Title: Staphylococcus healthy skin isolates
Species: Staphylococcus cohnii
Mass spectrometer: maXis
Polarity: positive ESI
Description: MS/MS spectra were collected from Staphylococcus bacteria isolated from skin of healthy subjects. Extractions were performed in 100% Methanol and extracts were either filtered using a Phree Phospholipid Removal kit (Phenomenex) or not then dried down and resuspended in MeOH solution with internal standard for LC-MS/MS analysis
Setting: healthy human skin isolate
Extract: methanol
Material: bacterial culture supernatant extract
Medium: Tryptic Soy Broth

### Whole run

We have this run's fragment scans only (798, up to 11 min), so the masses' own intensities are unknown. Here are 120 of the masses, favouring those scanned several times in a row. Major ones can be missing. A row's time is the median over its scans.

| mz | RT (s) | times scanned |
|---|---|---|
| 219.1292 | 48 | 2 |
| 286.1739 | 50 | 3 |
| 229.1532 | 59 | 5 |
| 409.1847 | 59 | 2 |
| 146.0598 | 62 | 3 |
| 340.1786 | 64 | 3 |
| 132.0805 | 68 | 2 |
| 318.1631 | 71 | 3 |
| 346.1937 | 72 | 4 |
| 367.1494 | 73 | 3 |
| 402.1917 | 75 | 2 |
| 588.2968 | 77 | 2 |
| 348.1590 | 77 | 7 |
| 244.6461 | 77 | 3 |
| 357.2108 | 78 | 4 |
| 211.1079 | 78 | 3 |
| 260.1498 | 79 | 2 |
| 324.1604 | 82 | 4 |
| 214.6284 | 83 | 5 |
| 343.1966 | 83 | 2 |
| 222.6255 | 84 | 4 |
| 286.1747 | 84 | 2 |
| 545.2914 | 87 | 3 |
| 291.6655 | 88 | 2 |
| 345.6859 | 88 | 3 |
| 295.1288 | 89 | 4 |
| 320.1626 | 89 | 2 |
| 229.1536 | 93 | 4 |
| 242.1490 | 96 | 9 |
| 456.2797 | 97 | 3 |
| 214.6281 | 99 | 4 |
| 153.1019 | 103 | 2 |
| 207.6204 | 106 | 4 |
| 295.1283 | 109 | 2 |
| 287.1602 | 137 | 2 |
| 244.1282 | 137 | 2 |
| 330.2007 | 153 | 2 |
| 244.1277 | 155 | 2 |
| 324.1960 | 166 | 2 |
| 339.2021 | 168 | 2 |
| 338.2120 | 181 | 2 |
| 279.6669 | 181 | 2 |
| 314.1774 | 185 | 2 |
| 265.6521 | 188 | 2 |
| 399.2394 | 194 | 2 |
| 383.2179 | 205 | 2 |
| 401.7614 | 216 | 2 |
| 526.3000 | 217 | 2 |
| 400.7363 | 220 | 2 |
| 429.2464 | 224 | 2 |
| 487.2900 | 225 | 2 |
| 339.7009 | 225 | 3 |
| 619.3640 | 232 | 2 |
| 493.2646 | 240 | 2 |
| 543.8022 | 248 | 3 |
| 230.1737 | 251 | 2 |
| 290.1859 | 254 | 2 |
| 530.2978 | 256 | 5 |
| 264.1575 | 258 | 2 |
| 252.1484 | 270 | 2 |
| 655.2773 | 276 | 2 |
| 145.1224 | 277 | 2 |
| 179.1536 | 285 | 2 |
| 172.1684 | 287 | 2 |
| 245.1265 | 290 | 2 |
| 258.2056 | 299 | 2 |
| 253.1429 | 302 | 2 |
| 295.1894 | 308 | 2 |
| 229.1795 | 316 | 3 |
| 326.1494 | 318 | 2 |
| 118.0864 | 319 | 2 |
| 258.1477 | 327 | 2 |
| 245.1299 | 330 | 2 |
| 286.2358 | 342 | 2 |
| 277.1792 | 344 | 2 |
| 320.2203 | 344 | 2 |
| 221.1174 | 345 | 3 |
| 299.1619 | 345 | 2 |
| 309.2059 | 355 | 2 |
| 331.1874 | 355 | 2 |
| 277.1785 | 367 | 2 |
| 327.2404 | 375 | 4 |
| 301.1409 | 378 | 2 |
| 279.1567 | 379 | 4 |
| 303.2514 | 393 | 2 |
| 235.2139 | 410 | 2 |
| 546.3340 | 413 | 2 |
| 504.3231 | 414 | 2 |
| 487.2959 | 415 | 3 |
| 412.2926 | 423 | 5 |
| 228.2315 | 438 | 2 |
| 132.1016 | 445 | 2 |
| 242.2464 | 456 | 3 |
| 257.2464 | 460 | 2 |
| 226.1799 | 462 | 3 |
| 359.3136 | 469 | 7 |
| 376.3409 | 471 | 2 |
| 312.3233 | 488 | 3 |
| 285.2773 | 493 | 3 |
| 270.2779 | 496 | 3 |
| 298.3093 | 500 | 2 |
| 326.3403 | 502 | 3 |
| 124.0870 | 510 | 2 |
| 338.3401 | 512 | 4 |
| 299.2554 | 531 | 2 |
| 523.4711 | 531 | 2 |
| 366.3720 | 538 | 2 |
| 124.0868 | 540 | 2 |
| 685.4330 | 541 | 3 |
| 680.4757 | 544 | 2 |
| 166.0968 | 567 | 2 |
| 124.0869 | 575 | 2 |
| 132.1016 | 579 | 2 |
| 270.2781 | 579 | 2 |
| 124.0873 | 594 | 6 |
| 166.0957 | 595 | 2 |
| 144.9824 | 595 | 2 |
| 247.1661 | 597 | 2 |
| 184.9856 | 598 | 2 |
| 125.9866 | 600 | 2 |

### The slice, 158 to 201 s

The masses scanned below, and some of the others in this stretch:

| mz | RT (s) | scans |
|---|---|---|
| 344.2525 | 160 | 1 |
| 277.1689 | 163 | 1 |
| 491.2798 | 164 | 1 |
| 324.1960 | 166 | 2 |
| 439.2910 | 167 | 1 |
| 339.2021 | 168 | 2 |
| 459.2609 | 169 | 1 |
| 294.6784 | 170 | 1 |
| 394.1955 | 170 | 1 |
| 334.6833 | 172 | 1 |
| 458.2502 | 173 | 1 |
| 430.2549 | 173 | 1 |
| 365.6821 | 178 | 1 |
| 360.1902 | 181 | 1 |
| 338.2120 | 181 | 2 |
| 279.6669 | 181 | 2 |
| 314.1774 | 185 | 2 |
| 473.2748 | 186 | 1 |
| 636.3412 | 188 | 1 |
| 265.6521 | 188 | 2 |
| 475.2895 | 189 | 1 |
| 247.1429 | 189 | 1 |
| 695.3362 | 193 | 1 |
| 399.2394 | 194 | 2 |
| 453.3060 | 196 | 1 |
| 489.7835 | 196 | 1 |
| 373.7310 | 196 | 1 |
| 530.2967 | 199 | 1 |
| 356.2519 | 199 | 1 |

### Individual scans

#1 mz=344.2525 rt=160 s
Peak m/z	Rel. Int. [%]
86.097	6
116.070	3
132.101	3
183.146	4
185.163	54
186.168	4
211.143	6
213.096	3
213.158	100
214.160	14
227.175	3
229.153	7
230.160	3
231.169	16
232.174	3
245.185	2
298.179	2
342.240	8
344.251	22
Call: [M+H]+ of C17H33N3O4; a weak lead is Ile-Val-Leu, CCC(C)C(N)C(=O)NC(C(=O)NC(CC(C)C)C(=O)O)C(C)C or something close to it. Confidence 0.51.
Assigned peaks:
  344.251 = precursor
  231.169 = C11H23N2O3+
  229.153 = C11H21N2O3+
  213.158 = C11H21N2O2+
  211.143 = C11H19N2O2+
  185.163 = C10H21N2O+
  86.097 = C5H12N+

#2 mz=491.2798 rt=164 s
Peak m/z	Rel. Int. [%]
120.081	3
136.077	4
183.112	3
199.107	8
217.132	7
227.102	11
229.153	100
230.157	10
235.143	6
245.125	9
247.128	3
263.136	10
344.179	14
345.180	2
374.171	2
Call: Likely formula C25H38N4O6 ([M+H]+, ion C25H39N4O6+). Confidence 0.93. Class: Carboxylic acids and derivatives.
Possible structures for C25H38N4O6 [M+H]+ (probability):
  tyrosyl-l-valyl-l-prolyl-l-leucine, CC(C)CC(NC(=O)C1CCCN1C(=O)C(NC(=O)C(N)Cc1ccc(O)cc1)C(C)C)C(=O)O: 0.46
  CCC(C)C(NC(=O)C1CCCN1C(=O)C(NC(=O)C(N)Cc1ccc(O)cc1)C(C)C)C(=O)O (in silico): 0.09
  none of these: 0.45
Assigned peaks:
  235.143 = C13H19N2O2+
  229.153 = C11H21N2O3+
  227.102 = C10H15N2O4+
  217.132 = C13H17N2O+
  199.107 = C9H15N2O3+

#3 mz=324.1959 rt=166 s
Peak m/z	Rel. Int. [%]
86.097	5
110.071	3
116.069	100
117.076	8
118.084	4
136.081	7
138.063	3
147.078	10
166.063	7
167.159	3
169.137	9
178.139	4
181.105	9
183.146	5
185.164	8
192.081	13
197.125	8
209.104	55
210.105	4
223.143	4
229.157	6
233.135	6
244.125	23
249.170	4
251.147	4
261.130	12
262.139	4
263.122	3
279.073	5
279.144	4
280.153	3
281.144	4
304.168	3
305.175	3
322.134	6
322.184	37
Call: Low-mass fragments fit 116.069 C5H10NO2+, 86.097 C5H12N+.

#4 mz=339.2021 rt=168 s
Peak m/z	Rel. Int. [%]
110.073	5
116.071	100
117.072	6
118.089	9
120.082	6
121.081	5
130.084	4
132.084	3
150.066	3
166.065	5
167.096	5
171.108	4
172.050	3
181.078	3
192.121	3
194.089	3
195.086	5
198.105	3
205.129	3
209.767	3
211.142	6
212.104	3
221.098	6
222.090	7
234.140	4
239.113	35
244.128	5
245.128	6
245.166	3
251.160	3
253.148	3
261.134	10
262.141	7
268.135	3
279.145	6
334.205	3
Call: Ion formula probably C16H27N4O4+. Confidence 0.77.
Assigned peaks:
  279.145 = C13H19N4O3+ (C3H8O lost)
  262.141 = C15H20NO3+ (CH7N3O lost)
  261.134 = C13H17N4O2+
  245.128 = C14H17N2O2+
  244.128 = C10H18N3O4+ (C6H9N lost)
  239.113 = C10H15N4O3+
  195.086 = C8H11N4O2+
  166.065 = C12H8N+
  120.082 = C8H10N+
  117.072 = C9H9+
  116.071 = C5H10NO2+

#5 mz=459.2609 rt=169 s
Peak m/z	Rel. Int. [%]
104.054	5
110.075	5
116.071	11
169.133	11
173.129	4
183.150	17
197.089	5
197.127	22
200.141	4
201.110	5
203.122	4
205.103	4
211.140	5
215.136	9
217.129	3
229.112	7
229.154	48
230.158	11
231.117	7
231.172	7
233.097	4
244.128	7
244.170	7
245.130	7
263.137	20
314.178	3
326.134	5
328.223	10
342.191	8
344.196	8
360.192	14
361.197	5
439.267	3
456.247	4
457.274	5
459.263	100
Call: Ion formula probably C21H39N4O5S+. Confidence 0.56.
Assigned peaks:
  459.263 = precursor
  360.192 = C16H30N3O4S+ (C5H9NO lost)
  328.223 = C16H30N3O4+
  244.128 = C10H18N3O4+
  229.154 = C11H21N2O3+
  229.112 = C9H17N4OS+
  217.129 = C8H17N4O3+
  211.140 = C6H19N4O4+
  203.122 = C9H19N2OS+
  197.127 = C10H17N2O2+
  197.089 = C4H13N4O5+
  183.150 = C10H19N2O+
  173.129 = C8H17N2O2+
  169.133 = C9H17N2O+
  116.071 = C5H10NO2+
  104.054 = C4H10NS+

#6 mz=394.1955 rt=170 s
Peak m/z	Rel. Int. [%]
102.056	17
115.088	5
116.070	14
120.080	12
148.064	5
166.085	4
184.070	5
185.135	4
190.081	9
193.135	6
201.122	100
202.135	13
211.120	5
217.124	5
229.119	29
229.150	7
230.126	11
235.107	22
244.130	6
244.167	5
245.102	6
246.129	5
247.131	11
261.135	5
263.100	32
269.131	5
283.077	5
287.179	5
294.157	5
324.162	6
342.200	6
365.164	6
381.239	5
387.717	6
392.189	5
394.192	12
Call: Likely formula C19H27N3O6 ([M+H]+, ion C19H28N3O6+). This scan alone may not settle the call. Confidence 0.74.
Possible structures for C19H27N3O6 [M+H]+ (probability):
  Asp-Leu-Phe, CC(C)CC(NC(=O)C(N)CC(=O)O)C(=O)NC(Cc1ccccc1)C(=O)O: 0.07
  Glu-Val-Phe, CC(C)C(NC(=O)C(N)CCC(=O)O)C(=O)NC(Cc1ccccc1)C(=O)O: 0.07
  Asp-Ile-Phe, CCC(C)C(NC(=O)C(N)CC(=O)O)C(=O)NC(Cc1ccccc1)C(=O)O: 0.05
  none of these: 0.81
Assigned peaks:
  269.131 = C16H17N2O2+
  263.100 = C13H15N2O4+
  246.129 = C18H16N+
  245.102 = C11H17O6+
  244.130 = C10H18N3O4+
  235.107 = C12H15N2O3+
  229.119 = C10H17N2O4+
  217.124 = C14H17O2+
  202.135 = C12H16N3+
  201.122 = C9H17N2O3+
  193.135 = C11H17N2O+
  190.081 = C6H12N3O4+
  184.070 = C7H10N3O3+
  166.085 = C9H12NO2+
  120.080 = C8H10N+
  116.070 = C5H10NO2+
  102.056 = C4H8NO2+

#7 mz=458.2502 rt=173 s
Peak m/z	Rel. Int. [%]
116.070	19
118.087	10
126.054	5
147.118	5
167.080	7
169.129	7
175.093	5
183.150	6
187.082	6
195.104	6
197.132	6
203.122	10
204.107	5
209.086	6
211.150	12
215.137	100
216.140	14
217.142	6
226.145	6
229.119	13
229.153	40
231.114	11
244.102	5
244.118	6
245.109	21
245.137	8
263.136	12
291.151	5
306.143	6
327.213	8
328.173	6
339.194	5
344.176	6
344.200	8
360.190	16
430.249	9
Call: Low-mass fragments fit 118.087 C5H12NO2+, 116.070 C5H10NO2+.

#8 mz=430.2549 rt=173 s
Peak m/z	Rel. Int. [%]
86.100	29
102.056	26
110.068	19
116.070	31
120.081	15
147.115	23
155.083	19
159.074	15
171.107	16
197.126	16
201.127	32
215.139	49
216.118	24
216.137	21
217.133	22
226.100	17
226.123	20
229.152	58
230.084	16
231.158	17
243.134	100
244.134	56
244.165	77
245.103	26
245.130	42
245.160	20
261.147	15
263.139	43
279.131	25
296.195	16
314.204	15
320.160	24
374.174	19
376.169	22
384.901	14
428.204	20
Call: Low-mass fragments fit 116.070 C5H10NO2+, 102.056 C4H8NO2+.

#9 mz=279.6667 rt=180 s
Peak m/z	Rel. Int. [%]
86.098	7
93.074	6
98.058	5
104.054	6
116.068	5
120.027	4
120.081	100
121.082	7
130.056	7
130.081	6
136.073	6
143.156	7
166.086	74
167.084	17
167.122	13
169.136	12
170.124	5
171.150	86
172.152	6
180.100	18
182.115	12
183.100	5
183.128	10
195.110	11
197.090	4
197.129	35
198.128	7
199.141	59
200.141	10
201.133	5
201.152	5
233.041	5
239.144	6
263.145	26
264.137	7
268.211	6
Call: Unassigned.

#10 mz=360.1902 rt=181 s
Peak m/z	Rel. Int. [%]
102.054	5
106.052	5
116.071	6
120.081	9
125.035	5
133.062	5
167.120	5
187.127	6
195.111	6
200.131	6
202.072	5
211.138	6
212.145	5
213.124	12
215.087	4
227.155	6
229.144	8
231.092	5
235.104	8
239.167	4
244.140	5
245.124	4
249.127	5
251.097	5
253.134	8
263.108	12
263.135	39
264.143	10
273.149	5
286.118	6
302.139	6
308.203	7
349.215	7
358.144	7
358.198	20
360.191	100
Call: Low-mass fragments fit 116.071 C5H10NO2+, 102.054 C4H8NO2+.

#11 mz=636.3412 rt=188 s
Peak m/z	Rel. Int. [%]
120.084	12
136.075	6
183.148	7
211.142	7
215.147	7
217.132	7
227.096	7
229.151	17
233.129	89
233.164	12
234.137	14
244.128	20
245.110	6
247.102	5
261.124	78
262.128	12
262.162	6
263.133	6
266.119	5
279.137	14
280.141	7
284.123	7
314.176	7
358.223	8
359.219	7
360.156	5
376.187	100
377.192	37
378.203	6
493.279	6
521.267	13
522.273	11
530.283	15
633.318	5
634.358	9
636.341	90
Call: Likely formula C34H45N5O7 ([M+H]+, ion C34H46N5O7+). This scan alone may not settle the call. Confidence 0.89.
Assigned peaks:
  636.341 = precursor
  530.283 = C28H40N3O7+
  521.267 = C30H37N2O6+
  314.176 = C19H24NO3+
  284.123 = C12H18N3O5+
  266.119 = C17H16NO2+
  263.133 = C9H19N4O5+
  247.102 = C8H15N4O5+
  244.128 = C10H18N3O4+
  233.164 = C14H21N2O+
  233.129 = C13H17N2O2+
  227.096 = C5H15N4O6+
  183.148 = C10H19N2O+
  136.075 = C8H10NO+

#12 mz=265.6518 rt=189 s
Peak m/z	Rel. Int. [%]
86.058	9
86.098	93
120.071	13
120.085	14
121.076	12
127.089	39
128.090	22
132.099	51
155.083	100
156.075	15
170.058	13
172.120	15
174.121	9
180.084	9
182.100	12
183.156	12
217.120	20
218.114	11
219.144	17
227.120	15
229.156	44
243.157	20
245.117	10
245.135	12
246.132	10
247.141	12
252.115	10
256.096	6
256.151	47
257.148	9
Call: Unassigned.

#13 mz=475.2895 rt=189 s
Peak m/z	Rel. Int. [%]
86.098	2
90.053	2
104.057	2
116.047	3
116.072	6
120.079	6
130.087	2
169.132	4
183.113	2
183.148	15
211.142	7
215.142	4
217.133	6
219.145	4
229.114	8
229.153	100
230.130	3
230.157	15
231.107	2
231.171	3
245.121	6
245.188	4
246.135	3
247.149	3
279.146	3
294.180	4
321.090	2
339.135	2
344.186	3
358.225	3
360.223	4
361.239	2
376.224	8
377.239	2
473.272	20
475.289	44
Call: Ion formula probably C23H40N4NaO5+. This ion alone may not settle the call. Confidence 0.71.
Assigned peaks:
  475.289 = precursor
  245.121 = C7H18N4NaO4+
  229.114 = C8H18N2NaO4+
  120.079 = C6H11NNa+
  116.072 = C5H10NO2+

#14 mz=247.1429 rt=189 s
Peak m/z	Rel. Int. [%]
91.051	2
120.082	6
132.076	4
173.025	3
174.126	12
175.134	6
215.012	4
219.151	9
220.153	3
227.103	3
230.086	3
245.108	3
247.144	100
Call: Ion formula probably C14H19N2O2+. Confidence 0.81.
Assigned peaks:
  247.144 = precursor
  219.151 = C13H19N2O+ (CO lost)
  174.126 = C12H16N+ (C2H3NO2 lost)
  120.082 = C8H10N+
  91.051 = C2H7N2O2+

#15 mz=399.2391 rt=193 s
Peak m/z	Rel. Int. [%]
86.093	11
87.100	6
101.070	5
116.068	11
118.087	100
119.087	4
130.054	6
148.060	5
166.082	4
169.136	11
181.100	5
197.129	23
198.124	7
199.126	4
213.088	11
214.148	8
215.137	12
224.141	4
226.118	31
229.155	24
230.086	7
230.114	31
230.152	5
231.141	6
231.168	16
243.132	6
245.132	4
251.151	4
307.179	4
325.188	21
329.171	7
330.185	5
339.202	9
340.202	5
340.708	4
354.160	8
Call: Low-mass fragments fit 118.087 C5H12NO2+, 101.070 C4H9N2O+.

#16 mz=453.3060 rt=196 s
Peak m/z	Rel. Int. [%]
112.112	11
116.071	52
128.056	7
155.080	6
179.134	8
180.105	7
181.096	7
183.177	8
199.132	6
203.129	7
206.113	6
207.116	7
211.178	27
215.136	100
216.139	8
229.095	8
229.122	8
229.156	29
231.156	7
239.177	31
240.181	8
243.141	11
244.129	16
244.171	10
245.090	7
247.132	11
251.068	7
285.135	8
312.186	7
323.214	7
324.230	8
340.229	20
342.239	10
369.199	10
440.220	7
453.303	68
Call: Ion formula probably C23H41N4O5+. This scan alone may not settle the call. Confidence 0.78.
Assigned peaks:
  453.303 = precursor
  340.229 = C22H30NO2+
  323.214 = C21H27N2O+
  247.132 = C15H19O3+
  244.171 = C16H22NO+
  244.129 = C10H18N3O4+
  229.122 = C15H17O2+
  215.136 = C10H19N2O3+
  211.178 = C12H23N2O+
  207.116 = C16H15+
  206.113 = C7H16N3O4+
  199.132 = C11H19O3+
  181.096 = C9H13N2O2+
  155.080 = C7H11N2O2+
  116.071 = C5H10NO2+
  112.112 = C7H14N+

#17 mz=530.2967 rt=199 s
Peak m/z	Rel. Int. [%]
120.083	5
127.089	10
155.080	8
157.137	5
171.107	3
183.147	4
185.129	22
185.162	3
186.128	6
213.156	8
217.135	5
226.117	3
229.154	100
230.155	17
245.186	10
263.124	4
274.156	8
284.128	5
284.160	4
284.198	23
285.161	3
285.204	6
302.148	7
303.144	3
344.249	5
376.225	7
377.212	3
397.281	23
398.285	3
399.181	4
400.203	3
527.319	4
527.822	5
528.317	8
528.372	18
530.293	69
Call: Likely formula C27H39N5O6 ([M+H]+, ion C27H40N5O6+). Confidence 0.97.
Possible structures for C27H39N5O6 [M+H]+ (probability):
  CC(C)CC(NC(=O)C1CCCN1C(=O)C(Cc1ccccc1)NC(=O)C1CCCN1C(=O)CN)C(=O)O: 0.16
  CCC(C)C(NC(=O)C1CCCN1C(=O)C(Cc1ccccc1)NC(=O)C1CCCN1C(=O)CN)C(=O)O: 0.13
  none of these: 0.71
Assigned peaks:
  530.293 = precursor
  284.160 = C13H22N3O4+
  284.128 = C17H18NO3+
  245.186 = C12H25N2O3+
  229.154 = C11H21N2O3+
  217.135 = C13H17N2O+
  186.128 = C13H16N+
  185.129 = C9H17N2O2+

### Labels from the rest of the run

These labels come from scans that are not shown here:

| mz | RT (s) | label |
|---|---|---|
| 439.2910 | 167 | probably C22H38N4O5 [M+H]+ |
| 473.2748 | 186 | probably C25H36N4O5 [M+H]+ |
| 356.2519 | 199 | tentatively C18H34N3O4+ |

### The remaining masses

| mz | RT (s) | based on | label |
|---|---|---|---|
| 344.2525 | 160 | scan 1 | tentatively Ile-Val-Leu or an isomer, C17H33N3O4 [M+H]+ |
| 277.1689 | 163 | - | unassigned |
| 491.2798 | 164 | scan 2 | probably C25H38N4O6 [M+H]+ |
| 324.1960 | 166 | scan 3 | unassigned |
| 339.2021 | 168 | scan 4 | tentatively C16H27N4O4+ |
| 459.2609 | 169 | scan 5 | tentatively C21H39N4O5S+ |
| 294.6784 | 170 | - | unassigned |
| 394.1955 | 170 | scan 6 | probably C19H27N3O6 [M+H]+ |
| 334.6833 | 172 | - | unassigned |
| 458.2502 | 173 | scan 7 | unassigned |
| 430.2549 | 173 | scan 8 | unassigned |
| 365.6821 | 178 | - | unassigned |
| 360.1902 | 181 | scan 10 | unassigned |
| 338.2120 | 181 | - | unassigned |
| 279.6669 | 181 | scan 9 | unassigned |
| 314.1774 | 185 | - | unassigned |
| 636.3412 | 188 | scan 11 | probably C34H45N5O7 [M+H]+ |
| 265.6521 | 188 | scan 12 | unassigned |
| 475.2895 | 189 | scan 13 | tentatively C23H40N4NaO5+ |
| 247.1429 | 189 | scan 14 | tentatively C14H19N2O2+ |
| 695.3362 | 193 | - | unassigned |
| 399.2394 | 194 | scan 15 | unassigned |
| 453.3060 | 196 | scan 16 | tentatively C23H41N4O5+ |
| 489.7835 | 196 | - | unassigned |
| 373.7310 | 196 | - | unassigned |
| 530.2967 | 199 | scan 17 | probably C27H39N5O6 [M+H]+ |